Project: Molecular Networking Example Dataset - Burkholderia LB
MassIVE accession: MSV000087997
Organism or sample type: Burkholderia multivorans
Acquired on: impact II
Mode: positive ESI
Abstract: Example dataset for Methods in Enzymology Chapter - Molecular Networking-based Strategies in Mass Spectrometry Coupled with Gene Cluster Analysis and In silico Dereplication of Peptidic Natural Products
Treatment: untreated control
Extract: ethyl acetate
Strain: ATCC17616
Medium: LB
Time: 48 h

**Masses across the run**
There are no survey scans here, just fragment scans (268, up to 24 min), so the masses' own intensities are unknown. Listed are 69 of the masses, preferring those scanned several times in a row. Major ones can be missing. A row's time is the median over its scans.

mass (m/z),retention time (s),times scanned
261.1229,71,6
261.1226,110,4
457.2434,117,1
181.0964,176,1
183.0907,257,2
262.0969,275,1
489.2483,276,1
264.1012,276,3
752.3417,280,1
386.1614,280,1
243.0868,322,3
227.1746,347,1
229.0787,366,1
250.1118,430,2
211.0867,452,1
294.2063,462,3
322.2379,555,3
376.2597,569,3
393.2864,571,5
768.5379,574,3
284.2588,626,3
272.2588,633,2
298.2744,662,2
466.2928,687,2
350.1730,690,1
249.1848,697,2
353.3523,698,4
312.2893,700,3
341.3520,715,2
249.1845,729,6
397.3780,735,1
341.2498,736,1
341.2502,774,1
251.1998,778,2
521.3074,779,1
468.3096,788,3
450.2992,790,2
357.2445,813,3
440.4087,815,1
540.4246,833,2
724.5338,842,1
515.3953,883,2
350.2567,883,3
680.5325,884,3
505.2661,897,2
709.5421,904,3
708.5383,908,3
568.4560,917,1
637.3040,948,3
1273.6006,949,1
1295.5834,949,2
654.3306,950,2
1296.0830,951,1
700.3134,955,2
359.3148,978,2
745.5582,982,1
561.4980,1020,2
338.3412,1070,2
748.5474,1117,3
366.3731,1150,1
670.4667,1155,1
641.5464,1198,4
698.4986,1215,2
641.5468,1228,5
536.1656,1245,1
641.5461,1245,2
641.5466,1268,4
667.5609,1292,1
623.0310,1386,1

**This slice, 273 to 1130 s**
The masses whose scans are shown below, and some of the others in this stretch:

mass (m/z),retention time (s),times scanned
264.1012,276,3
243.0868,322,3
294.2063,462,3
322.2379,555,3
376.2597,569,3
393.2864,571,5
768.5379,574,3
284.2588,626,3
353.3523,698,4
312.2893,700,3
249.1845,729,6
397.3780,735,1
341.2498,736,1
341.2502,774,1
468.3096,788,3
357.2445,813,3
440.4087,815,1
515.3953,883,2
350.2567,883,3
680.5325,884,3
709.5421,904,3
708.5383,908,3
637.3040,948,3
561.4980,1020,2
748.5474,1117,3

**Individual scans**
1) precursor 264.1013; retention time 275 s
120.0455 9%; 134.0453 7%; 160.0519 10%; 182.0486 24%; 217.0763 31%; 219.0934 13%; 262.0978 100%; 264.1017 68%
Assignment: Probably not a sample metabolite as such: calcium adduct ion, CaC13H20O3+.

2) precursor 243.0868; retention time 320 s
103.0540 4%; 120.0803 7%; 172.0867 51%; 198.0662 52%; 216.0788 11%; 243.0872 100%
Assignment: Tentatively lumichrome, Cc1cc2nc3[nH]c(=O)[nH]c(=O)c3nc2cc1C or a related isomer (C12H10N4O2, [M+H]+). Likely class: Pteridines and derivatives.
Fragment ions:
m/z 243.0872 C12H11N4O2+ (precursor)
m/z 198.0662 C11H8N3O+
m/z 172.0867 C10H10N3+
m/z 103.0540 C8H7+
Candidates for C12H10N4O2 [M+H]+, with the chance of each:
lumichrome, Cc1cc2nc3[nH]c(=O)[nH]c(=O)c3nc2cc1C: 0.44
6,9-dimethyl-1H-benzo[g]pteridine-2,4-dione, Cc1ccc(C)c2nc3c(=O)[nH]c(=O)[nH]c3nc12: 0.07
6,7-dimethyl-1H-benzo[g]pteridine-2,4-dione, Cc1ccc2nc3[nH]c(=O)[nH]c(=O)c3nc2c1C: 0.07
7,9-dimethyl-1H-benzo[g]pteridine-2,4-dione, Cc1cc(C)c2nc3[nH]c(=O)[nH]c(=O)c3nc2c1: 0.04
something else: 0.38

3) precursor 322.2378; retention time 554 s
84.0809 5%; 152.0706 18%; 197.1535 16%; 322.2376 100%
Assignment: Best ion formula, uncertain: C19H32NO3+.
Fragment ions:
m/z 322.2376 C19H32NO3+ (precursor)
m/z 197.1535 C12H21O2+
m/z 152.0706 C8H10NO2+
m/z 84.0809 C5H10N+

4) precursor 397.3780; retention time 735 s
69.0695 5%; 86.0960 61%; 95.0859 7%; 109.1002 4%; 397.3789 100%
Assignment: Ion C24H49N2O2+, likely [M+H]+ of C24H48N2O2; structure open.
Fragment ions:
m/z 397.3789 C24H49N2O2+ (precursor)
m/z 109.1002 C8H13+
m/z 95.0859 C7H11+
m/z 86.0960 C5H12N+
m/z 69.0695 C5H9+

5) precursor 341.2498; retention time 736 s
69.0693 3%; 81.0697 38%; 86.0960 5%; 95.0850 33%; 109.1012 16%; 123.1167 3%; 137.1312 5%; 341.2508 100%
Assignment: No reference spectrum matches. Formula: undetermined. Low-mass fragments fit 123.1167 C9H15+, 109.1012 C8H13+, 86.0960 C5H12N+, 69.0693 C5H9+.

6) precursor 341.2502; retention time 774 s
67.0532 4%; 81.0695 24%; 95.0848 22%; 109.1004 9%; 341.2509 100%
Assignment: Best ion formula, uncertain: C20H37O2S+.
Fragment ions:
m/z 341.2509 C20H37O2S+ (precursor)
m/z 109.1004 C8H13+
m/z 95.0848 C7H11+
m/z 81.0695 C6H9+
m/z 67.0532 C5H7+

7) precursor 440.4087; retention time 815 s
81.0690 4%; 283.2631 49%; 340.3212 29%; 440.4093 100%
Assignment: Best ion formula, uncertain: C27H54NO3+.
Fragment ions:
m/z 440.4093 C27H54NO3+ (precursor)
m/z 340.3212 C21H42NO2+
m/z 283.2631 C18H35O2+
m/z 81.0690 C6H9+

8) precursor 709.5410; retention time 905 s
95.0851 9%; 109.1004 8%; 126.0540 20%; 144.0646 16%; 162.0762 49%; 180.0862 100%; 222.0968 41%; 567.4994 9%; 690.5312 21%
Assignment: [M+H]+ of C41H73NO8; best candidate, uncertain: Bacteriohopanetetrol carbapseudopentose ether, CC(CCC(O)C(O)C(O)COC1C(N)C(O)C(O)C1(O)CO)C1CCC2(C)C1CCC1(C)C2CCC2C3(C)CCCC(C)(C)C3CCC21C. The selected precursor is its M+1 isotope peak.

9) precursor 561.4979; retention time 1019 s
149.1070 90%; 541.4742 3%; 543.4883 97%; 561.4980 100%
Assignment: Best ion formula, uncertain: C35H65N2O3+.
Fragment ions:
m/z 561.4980 C35H65N2O3+ (precursor)
m/z 543.4883 C35H63N2O2+
m/z 149.1070 C9H13N2+
Candidates for C35H64N2O3 [M+H]+, with the chance of each:
CC(C)CCCC(C)C1CCC2C3CC(C(CCCCCCN)C(N)=O)C4(O)CC(O)CCC4(C)C3CCC12C: 0.12
CC(C)CCCC(C(=O)NCCCCCCN)C1CCC2(C)C1CC(O)C1C3(C)CCC(O)C(C)C3CCC12C: 0.08
something else: 0.80

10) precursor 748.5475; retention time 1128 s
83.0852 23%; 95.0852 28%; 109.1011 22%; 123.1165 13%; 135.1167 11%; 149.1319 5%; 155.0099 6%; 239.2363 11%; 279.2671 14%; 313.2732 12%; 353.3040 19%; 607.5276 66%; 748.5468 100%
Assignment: Best ion formula, uncertain: C40H79NO9P+.
Fragment ions:
m/z 748.5468 C40H79NO9P+ (precursor)
m/z 607.5276 C38H71O5+
m/z 353.3040 C22H41O3+
m/z 313.2732 C19H37O3+
m/z 279.2671 C19H35O+
m/z 239.2363 C16H31O+
m/z 155.0099 C3H8O5P+
m/z 149.1319 C11H17+
m/z 135.1167 C10H15+
m/z 123.1165 C9H15+
m/z 109.1011 C8H13+
m/z 95.0852 C7H11+
m/z 83.0852 C6H11+

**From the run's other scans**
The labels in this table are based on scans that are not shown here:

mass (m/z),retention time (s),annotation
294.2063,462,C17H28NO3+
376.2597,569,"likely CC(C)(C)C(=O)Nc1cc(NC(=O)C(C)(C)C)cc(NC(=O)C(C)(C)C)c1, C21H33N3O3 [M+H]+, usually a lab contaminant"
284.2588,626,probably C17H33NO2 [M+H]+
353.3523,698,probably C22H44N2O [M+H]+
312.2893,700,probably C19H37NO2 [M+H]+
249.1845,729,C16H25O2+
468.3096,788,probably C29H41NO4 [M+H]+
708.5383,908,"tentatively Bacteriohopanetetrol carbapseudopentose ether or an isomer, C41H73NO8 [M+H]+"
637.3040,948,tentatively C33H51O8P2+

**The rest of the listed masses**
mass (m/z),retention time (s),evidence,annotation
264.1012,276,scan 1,probably a calcium adduct ion
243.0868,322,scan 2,"tentatively lumichrome or an isomer, C12H10N4O2 [M+H]+"
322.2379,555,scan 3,tentatively C19H32NO3+
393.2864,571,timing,"probably [M+NH4]+ of the molecule that gives 376.2597 (C21H33N3O3), usually a lab contaminant"
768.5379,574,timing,"probably [2M+NH4]+ of the molecule that gives 376.2597 (C21H33N3O3), usually a lab contaminant"
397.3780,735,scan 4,probably C24H48N2O2 [M+H]+
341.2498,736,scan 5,unlabelled
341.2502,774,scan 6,tentatively C20H37O2S+
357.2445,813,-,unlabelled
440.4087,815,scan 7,tentatively C27H54NO3+
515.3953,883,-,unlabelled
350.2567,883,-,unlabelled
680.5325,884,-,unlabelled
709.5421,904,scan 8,perhaps an isotope peak of C41H74NO8+
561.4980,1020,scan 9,tentatively C35H65N2O3+
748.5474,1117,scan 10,tentatively C40H79NO9P+

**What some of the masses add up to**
- At 569 s, 3 masses probably come from one molecule, likely CC(C)(C)C(=O)Nc1cc(NC(=O)C(C)(C)C)cc(NC(=O)C(C)(C)C)c1 (C21H33N3O3), usually a lab contaminant: 376.2597 [M+H]+, 393.2864 [M+NH4]+ and 768.5379 [2M+NH4]+.